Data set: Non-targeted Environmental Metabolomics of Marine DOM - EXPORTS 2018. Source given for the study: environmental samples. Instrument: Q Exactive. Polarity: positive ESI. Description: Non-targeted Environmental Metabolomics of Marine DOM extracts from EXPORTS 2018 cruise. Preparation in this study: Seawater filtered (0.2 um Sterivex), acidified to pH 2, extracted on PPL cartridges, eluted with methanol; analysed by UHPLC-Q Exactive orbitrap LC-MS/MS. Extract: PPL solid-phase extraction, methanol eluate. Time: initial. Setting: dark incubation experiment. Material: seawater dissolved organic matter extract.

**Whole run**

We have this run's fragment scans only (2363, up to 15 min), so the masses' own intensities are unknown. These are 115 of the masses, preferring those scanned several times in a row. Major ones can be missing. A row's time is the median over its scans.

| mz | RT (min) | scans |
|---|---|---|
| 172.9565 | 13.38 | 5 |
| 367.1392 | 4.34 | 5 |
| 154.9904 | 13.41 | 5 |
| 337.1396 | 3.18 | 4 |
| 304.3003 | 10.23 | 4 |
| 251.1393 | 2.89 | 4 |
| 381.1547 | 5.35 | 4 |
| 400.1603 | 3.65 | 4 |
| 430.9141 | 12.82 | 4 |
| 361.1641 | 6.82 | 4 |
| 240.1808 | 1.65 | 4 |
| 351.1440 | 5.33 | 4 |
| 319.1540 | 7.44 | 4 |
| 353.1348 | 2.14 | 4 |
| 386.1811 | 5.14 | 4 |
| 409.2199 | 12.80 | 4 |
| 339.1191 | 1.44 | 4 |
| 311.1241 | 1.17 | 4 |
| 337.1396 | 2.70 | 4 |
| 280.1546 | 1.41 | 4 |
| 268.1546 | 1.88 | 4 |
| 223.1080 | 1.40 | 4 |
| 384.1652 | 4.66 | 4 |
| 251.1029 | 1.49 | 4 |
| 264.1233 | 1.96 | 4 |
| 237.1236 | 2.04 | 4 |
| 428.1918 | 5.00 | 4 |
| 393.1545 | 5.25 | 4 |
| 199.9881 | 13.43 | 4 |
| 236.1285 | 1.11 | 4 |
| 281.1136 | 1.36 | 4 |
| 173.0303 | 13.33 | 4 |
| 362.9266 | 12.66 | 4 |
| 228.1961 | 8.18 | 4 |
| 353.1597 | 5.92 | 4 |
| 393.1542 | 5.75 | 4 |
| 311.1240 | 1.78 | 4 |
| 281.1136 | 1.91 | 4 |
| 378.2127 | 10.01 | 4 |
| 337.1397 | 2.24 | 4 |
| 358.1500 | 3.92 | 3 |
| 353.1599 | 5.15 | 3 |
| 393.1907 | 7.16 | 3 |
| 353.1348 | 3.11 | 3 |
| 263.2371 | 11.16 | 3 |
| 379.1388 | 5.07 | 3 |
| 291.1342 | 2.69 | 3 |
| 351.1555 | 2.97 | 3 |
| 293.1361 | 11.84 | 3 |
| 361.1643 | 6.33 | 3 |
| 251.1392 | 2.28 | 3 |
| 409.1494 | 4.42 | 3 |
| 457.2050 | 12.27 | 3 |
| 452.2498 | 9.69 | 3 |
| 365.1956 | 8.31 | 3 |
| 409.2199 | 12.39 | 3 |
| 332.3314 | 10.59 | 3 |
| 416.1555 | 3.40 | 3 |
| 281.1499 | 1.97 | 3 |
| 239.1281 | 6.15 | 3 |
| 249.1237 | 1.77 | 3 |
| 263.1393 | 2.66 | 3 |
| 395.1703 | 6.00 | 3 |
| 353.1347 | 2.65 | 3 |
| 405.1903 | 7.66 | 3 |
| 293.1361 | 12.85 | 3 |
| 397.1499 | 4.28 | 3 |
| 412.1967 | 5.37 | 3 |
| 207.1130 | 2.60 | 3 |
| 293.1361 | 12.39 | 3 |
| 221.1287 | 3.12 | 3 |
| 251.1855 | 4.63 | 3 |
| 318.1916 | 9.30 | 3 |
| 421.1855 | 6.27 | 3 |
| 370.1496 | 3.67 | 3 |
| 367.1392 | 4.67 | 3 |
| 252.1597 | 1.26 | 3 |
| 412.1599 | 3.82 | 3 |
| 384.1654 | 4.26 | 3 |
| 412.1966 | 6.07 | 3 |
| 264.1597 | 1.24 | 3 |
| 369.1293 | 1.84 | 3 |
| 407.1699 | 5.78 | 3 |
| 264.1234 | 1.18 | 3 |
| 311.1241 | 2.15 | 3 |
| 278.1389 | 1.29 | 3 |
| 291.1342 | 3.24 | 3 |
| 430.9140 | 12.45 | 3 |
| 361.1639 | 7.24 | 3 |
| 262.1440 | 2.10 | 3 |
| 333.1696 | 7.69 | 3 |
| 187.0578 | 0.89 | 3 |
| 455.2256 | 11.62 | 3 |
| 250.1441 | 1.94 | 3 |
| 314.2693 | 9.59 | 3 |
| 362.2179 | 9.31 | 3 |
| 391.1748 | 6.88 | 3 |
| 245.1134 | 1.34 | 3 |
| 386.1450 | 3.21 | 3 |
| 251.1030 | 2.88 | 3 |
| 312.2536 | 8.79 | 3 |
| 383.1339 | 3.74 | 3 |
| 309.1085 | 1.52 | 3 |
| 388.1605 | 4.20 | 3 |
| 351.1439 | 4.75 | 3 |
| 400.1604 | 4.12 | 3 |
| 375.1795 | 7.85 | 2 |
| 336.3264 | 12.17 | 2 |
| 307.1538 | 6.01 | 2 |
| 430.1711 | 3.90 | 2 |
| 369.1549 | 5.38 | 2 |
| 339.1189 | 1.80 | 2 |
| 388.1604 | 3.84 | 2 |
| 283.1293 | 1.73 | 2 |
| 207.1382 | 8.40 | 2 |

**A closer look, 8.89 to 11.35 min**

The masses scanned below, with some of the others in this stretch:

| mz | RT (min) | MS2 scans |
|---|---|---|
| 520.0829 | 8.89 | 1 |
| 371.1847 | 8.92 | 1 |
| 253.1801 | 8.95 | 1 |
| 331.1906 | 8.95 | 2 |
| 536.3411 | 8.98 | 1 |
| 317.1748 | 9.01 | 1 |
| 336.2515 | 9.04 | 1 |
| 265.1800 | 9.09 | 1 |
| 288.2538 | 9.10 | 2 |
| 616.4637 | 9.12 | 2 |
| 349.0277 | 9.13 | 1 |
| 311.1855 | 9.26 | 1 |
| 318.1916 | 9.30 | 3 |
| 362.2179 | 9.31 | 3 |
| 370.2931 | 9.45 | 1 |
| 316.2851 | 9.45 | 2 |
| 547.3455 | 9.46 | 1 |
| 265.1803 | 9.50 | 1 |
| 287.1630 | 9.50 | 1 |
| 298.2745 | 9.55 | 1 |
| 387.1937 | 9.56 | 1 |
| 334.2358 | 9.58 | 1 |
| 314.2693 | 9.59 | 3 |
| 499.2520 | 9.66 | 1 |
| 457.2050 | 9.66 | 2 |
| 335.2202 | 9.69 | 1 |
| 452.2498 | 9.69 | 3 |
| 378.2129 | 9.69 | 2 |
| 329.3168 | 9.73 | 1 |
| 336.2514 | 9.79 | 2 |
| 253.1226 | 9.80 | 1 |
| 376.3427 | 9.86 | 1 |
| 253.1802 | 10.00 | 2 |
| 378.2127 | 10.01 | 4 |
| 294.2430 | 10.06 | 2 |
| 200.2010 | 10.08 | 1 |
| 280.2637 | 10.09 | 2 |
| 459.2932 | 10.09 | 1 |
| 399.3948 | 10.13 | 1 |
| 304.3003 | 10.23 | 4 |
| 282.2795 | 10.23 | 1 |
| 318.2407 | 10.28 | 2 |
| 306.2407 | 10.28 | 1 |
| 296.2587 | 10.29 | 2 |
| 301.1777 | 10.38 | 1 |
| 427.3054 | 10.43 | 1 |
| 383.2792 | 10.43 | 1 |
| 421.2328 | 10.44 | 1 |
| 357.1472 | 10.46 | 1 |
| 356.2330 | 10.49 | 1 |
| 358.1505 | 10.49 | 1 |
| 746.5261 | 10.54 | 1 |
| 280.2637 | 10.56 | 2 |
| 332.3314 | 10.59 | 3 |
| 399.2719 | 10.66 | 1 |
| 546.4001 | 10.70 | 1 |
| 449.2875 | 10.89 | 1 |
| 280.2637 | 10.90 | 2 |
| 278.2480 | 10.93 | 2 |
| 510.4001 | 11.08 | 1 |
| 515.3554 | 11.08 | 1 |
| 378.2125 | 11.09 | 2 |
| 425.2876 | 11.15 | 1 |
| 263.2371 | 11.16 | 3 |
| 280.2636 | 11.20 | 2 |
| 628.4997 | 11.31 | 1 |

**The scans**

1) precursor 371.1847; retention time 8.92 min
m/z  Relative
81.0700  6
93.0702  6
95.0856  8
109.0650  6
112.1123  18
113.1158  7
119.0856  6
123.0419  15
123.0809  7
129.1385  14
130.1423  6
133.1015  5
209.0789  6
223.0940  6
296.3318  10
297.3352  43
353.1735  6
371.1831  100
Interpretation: Mass differences fit H2O to 353.1735. By mass alone: 133.1015 C10H13+, 129.1385 C7H17N2+, 119.0856 C9H11+, 112.1123 C7H14N+, 109.0650 C7H9O+, 95.0856 C7H11+, 93.0702 C7H9+, 81.0700 C6H9+.

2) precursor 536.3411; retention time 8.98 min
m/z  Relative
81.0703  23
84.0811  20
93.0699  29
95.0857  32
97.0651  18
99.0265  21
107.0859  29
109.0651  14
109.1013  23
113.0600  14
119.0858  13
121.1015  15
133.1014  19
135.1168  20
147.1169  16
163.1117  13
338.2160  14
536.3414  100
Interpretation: Ranked ion formulas (unconfirmed): C30H50NO5S+ 0.86. Assuming C30H50NO5S+: fragment formulas: 338.2160 C19H32NO2S+, 163.1117 C11H15O+, 147.1169 C11H15+, 135.1168 C10H15+, 133.1014 C10H13+, 121.1015 C9H13+, 119.0858 C9H11+, 113.0600 C6H9O2+, 109.1013 C8H13+, 109.0651 C7H9O+, 107.0859 C8H11+, 99.0265 C5H7S+, 97.0651 C6H9O+, 95.0857 C7H11+, 93.0699 C7H9+, 84.0811 C5H10N+, 81.0703 C6H9+.

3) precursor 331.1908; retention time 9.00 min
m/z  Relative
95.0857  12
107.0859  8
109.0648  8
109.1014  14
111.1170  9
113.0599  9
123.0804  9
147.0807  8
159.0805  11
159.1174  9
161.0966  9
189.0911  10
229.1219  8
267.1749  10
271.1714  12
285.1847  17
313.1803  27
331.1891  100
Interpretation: Ion formula C20H27O4+; adduct and structure open.
Assigned peaks: 331.1891: precursor; 313.1803: C20H25O3+; 285.1847: C19H25O2+; 267.1749: C19H23O+; 229.1219: C15H17O2+; 189.0911: C12H13O2+; 161.0966: C11H13O+; 159.1174: C12H15+; 159.0805: C11H11O+; 147.0807: C10H11O+; 113.0599: C6H9O2+; 111.1170: C8H15+; 109.1014: C8H13+; 109.0648: C7H9O+; 107.0859: C8H11+; 95.0857: C7H11+

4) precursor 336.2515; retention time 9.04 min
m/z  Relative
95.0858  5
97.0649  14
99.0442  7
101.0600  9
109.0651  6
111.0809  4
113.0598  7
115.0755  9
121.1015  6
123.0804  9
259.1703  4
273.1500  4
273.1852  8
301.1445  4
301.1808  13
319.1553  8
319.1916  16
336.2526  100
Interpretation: By mass alone: 121.1015 C9H13+, 115.0755 C6H11O2+, 113.0598 C6H9O2+, 111.0809 C7H11O+, 109.0651 C7H9O+, 101.0600 C5H9O2+, 99.0442 C5H7O2+, 97.0649 C6H9O+, 95.0858 C7H11+.

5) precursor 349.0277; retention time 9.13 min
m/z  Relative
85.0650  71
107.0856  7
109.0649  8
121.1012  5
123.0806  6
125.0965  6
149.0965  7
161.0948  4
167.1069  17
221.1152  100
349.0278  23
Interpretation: By mass alone: 125.0965 C8H13O+, 109.0649 C7H9O+, 107.0856 C8H11+, 85.0650 C5H9O+.

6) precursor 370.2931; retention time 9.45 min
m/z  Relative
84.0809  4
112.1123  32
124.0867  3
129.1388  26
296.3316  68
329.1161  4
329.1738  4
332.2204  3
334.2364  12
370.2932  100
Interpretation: Ion formula C19H41NNaO4+; adduct and structure open. This ion alone may not settle the call.

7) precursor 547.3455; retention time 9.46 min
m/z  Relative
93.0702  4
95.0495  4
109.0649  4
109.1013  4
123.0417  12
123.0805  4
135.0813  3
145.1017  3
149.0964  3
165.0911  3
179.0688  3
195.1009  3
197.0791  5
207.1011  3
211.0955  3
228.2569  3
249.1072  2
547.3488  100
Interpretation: By mass alone: 165.0911 C10H13O2+, 149.0964 C10H13O+, 145.1017 C11H13+, 109.1013 C8H13+, 109.0649 C7H9O+, 95.0495 C6H7O+, 93.0702 C7H9+.

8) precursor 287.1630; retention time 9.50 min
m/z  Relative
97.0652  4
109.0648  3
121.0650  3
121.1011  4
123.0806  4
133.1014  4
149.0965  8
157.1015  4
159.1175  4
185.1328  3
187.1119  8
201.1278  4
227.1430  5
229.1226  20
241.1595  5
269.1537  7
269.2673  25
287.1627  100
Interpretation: Mass differences fit C2H4O2 to 227.1430. By mass alone: 157.1015 C12H13+, 149.0965 C10H13O+, 133.1014 C10H13+, 121.1011 C9H13+, 121.0650 C8H9O+, 109.0648 C7H9O+, 97.0652 C6H9O+.

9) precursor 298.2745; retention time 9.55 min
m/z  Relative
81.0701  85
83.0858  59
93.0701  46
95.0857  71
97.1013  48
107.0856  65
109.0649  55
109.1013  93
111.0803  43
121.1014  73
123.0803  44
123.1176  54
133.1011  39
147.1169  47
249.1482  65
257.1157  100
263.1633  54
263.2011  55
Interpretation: Tentative composition C18H36NO2+.
Assigned peaks: 147.1169: C11H15+; 133.1011: C10H13+; 123.1176: C9H15+; 121.1014: C9H13+; 111.0803: C7H11O+; 109.1013: C8H13+; 109.0649: C7H9O+; 107.0856: C8H11+; 97.1013: C7H13+; 95.0857: C7H11+; 93.0701: C7H9+; 83.0858: C6H11+; 81.0701: C6H9+

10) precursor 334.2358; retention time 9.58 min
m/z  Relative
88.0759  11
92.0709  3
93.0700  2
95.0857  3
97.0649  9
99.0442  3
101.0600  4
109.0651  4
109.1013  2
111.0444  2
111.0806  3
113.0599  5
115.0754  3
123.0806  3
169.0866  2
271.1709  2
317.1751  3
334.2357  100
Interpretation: By mass alone: 169.0866 C9H13O3+, 115.0754 C6H11O2+, 113.0599 C6H9O2+, 111.0806 C7H11O+, 111.0444 C6H7O2+, 109.1013 C8H13+, 109.0651 C7H9O+, 101.0600 C5H9O2+, 99.0442 C5H7O2+, 97.0649 C6H9O+, 95.0857 C7H11+, 93.0700 C7H9+, 92.0709 C3H10NO2+, 88.0759 C4H10NO+.

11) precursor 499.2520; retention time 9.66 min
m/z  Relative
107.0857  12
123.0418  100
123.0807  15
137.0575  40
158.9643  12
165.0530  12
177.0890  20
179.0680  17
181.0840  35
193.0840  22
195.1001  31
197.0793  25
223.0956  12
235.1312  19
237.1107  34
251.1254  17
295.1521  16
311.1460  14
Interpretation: By mass alone: 107.0857 C8H11+.

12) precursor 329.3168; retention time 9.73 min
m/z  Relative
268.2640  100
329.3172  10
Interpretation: Likely N,N-dimethyl-3-(tetradecanoylamino)propan-1-amine oxide, CCCCCCCCCCCCCC(=O)NCCC[N+](C)(C)[O-] or a close isomer (C19H40N2O2, [M+H]+). Class: Fatty Acyls.
Assigned peaks: 329.3172: precursor; 268.2640: C17H34NO+

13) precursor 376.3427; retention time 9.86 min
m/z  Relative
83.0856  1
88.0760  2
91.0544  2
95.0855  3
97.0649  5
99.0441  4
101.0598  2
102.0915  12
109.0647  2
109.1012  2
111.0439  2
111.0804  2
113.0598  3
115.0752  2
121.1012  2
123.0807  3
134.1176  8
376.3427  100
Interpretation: Tentative composition C21H46NO4+.
Assigned peaks: 376.3427: precursor; 134.1176: C6H16NO2+; 121.1012: C9H13+; 115.0752: C6H11O2+; 113.0598: C6H9O2+; 111.0804: C7H11O+; 111.0439: C6H7O2+; 109.1012: C8H13+; 109.0647: C7H9O+; 102.0915: C5H12NO+; 101.0598: C5H9O2+; 99.0441: C5H7O2+; 97.0649: C6H9O+; 95.0855: C7H11+; 91.0544: C7H7+; 88.0760: C4H10NO+; 83.0856: C6H11+

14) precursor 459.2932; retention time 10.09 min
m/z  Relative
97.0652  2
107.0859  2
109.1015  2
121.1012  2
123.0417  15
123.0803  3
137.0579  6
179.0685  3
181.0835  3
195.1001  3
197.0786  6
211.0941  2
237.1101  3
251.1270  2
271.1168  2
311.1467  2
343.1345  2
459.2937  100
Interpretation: By mass alone: 121.1012 C9H13+, 109.1015 C8H13+, 107.0859 C8H11+, 97.0652 C6H9O+. Ranked ion formulas (unconfirmed): C22H44NaO8+ 0.19.

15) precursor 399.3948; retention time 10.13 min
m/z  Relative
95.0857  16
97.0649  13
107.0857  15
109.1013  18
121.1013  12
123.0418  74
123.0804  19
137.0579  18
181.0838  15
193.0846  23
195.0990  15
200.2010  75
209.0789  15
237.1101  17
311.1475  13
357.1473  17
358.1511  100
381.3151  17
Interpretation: Possibly a dimer of the ion at 200.2010. By mass alone: 121.1013 C9H13+, 109.1013 C8H13+, 107.0857 C8H11+, 97.0649 C6H9O+, 95.0857 C7H11+.

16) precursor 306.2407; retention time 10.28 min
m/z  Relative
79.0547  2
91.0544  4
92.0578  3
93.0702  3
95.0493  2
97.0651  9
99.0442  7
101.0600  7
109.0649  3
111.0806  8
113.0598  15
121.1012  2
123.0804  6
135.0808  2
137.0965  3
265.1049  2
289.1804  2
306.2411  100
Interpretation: Tentative composition C17H33NNaO2+.
Assigned peaks: 306.2411: precursor; 137.0965: C9H13O+; 135.0808: C9H11O+; 121.1012: C9H13+; 113.0598: C6H9O2+; 111.0806: C7H11O+; 109.0649: C7H9O+; 101.0600: C5H9O2+; 99.0442: C5H7O2+; 97.0651: C6H9O+; 95.0493: C6H7O+; 93.0702: C7H9+; 91.0544: C7H7+; 79.0547: C6H7+

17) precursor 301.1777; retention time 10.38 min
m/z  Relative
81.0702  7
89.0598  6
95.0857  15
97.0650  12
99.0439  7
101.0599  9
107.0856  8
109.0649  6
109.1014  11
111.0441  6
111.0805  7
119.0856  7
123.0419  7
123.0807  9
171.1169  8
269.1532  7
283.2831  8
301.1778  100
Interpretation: Tentative composition C17H26NaO3+. This ion alone may not settle the call.
Assigned peaks: 301.1778: precursor; 171.1169: C13H15+; 123.0419: C5H8NaO2+; 119.0856: C9H11+; 111.0805: C7H11O+; 111.0441: C6H7O2+; 109.1014: C8H13+; 109.0649: C7H9O+; 107.0856: C8H11+; 101.0599: C5H9O2+; 99.0439: C5H7O2+; 97.0650: C6H9O+; 95.0857: C7H11+; 81.0702: C6H9+

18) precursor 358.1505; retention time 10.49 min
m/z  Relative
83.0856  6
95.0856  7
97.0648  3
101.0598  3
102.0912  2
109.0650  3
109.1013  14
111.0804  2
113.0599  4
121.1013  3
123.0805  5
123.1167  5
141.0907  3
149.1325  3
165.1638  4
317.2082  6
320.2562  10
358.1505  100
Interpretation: By mass alone: 149.1325 C11H17+, 141.0907 C8H13O2+, 123.1167 C9H15+, 121.1013 C9H13+, 113.0599 C6H9O2+, 111.0804 C7H11O+, 109.1013 C8H13+, 109.0650 C7H9O+, 102.0912 C5H12NO+, 101.0598 C5H9O2+, 97.0648 C6H9O+, 95.0856 C7H11+, 83.0856 C6H11+.

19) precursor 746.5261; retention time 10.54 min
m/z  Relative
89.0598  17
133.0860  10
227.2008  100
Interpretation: Tentatively CCCCCCCCCCCC(=O)OCCOCCOCCOCCOCCOCCOCCOCCOCCOCCOCCOCCO or a related isomer (C36H72O14, [M+NH4]+). Class: Fatty Acyls.
Assigned peaks: 227.2008: C14H27O2+; 133.0860: C6H13O3+; 89.0598: C4H9O2+

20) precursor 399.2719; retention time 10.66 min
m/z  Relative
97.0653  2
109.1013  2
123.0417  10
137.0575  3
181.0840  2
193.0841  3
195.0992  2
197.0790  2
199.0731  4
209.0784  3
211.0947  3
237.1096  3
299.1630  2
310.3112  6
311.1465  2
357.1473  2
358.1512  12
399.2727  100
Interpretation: By mass alone: 109.1013 C8H13+, 97.0653 C6H9O+.

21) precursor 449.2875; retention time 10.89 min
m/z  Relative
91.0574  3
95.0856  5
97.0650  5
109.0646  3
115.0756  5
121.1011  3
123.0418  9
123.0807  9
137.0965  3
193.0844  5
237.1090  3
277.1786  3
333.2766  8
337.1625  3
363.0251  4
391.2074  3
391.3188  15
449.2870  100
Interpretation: Ion C24H42NaO6+, likely [M+Na]+ of C24H42O6; structure open. This ion alone may not settle the call.
Assigned peaks: 449.2870: precursor; 337.1625: C16H26NaO6+; 333.2766: C20H38NaO2+; 277.1786: C15H26NaO3+; 193.0844: C9H14NaO3+; 137.0965: C9H13O+; 123.0418: C5H8NaO2+; 121.1011: C9H13+; 115.0756: C6H11O2+; 109.0646: C7H9O+; 97.0650: C6H9O+; 95.0856: C7H11+

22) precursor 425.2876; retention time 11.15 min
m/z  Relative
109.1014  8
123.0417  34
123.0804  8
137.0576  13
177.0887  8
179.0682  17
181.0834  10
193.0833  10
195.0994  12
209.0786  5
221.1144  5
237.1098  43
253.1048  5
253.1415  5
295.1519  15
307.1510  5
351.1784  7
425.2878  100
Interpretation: By mass alone: 109.1014 C8H13+. Ranked ion formulas (unconfirmed): C22H42NaO6+ 0.11.

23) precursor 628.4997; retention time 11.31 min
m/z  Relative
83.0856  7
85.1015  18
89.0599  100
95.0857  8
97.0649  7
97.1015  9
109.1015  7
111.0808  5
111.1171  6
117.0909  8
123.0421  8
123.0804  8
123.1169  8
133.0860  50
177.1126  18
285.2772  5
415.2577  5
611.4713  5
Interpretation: Tentatively CCCCCCCCCCCCCCOCCOCCOCCOCCOCCOCCOCCOCCOCCO or a related isomer (C32H66O10, [M+NH4]+). Class: Organooxygen compounds.
Assigned peaks: 177.1126: C8H17O4+; 133.0860: C6H13O3+; 123.1169: C9H15+; 117.0909: C6H13O2+; 111.1171: C8H15+; 111.0808: C7H11O+; 109.1015: C8H13+; 97.1015: C7H13+; 97.0649: C6H9O+; 95.0857: C7H11+; 89.0599: C4H9O2+; 85.1015: C6H13+; 83.0856: C6H11+

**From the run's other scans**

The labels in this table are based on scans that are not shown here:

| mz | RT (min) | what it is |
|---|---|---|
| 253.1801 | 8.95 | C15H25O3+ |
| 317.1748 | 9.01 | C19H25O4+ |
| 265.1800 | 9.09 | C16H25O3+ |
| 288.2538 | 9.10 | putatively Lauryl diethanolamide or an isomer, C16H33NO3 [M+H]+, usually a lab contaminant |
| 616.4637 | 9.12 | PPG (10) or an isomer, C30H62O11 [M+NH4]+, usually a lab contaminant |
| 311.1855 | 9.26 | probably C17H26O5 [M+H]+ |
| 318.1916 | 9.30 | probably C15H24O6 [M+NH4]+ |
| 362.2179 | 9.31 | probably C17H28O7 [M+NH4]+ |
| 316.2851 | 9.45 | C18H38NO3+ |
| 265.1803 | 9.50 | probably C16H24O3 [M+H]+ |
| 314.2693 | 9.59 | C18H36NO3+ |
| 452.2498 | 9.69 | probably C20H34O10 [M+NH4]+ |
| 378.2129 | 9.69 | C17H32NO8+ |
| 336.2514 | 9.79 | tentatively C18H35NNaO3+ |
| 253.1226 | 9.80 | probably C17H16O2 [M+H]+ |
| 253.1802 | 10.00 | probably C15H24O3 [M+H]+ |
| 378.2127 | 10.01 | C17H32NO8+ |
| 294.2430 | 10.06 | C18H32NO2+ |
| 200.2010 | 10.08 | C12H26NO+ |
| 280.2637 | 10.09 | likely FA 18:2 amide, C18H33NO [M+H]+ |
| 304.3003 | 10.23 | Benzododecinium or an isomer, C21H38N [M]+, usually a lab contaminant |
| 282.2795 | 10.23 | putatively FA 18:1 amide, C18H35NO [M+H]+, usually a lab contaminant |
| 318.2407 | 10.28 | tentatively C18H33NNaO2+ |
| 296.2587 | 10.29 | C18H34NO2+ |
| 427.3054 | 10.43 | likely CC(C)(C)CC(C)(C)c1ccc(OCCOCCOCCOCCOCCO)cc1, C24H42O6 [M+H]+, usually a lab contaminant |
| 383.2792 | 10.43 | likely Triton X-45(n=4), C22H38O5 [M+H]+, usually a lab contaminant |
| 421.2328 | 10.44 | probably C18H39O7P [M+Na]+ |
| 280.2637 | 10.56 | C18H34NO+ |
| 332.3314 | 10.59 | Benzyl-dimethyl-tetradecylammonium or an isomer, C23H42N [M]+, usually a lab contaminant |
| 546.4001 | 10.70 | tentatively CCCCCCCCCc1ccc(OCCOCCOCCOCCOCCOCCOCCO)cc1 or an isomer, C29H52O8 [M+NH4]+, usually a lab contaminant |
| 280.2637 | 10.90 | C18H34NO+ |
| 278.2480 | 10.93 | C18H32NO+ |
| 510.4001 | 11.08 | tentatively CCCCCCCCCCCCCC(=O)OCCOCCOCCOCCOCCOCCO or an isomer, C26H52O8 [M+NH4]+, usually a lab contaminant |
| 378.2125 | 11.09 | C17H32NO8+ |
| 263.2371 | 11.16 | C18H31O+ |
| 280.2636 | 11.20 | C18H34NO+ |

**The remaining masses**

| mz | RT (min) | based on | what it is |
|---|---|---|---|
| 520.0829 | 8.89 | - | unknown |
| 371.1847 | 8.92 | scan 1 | unknown |
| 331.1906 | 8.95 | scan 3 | C20H27O4+ |
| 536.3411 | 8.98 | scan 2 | unknown |
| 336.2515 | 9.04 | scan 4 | unknown |
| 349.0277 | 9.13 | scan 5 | unknown |
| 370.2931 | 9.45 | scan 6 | probably C19H41NNaO4+ |
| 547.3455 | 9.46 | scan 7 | unknown |
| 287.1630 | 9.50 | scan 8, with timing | probably [M+Na]+ of the molecule that gives 265.1803 (C16H24O3) |
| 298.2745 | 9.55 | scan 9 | tentatively C18H36NO2+ |
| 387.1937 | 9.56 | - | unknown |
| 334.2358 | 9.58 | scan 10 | unknown |
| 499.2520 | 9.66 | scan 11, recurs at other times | unknown (perhaps background, or a peak's tail) |
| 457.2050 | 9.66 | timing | probably [M+Na]+ of the molecule that gives 452.2498 (C20H34O10) |
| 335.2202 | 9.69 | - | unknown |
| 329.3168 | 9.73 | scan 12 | likely N,N-dimethyl-3-(tetradecanoylamino)propan-1-amine oxide or an isomer, C19H40N2O2 [M+H]+, usually a lab contaminant |
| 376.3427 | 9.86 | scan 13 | tentatively C21H46NO4+ |
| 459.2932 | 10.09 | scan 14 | unknown |
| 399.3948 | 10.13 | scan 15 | unknown |
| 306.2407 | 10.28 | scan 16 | tentatively C17H33NNaO2+ |
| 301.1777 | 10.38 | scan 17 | tentatively C17H26NaO3+ |
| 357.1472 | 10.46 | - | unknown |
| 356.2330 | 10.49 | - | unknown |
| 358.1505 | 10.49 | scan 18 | unknown |
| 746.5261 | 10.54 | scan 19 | tentatively CCCCCCCCCCCC(=O)OCCOCCOCCOCCOCCOCCOCCOCCOCCOCCOCCOCCO or an isomer, C36H72O14 [M+NH4]+, usually a lab contaminant |
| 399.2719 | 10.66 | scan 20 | unknown |
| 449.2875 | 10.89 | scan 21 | probably C24H42O6 [M+Na]+ |
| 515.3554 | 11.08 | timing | probably [M+Na]+ of the molecule that gives 510.4001 (tentatively CCCCCCCCCCCCCC(=O)OCCOCCOCCOCCOCCOCCO or an isomer), usually a lab contaminant |
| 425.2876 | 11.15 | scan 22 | unknown |
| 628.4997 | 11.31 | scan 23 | tentatively CCCCCCCCCCCCCCOCCOCCOCCOCCOCCOCCOCCOCCOCCO or an isomer, C32H66O10 [M+NH4]+, usually a lab contaminant |

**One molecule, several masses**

- At 9.50 min, 2 masses probably come from one molecule, C16H24O3: 265.1803 [M+H]+ and 287.1630 [M+Na]+.
- At 9.69 min, 2 masses probably come from one molecule, C20H34O10: 452.2498 [M+NH4]+ and 457.2050 [M+Na]+.
- At 11.08 min, 2 masses probably come from one molecule, tentatively CCCCCCCCCCCCCC(=O)OCCOCCOCCOCCOCCOCCO or an isomer (C26H52O8), usually a lab contaminant: 510.4001 [M+NH4]+ and 515.3554 [M+Na]+.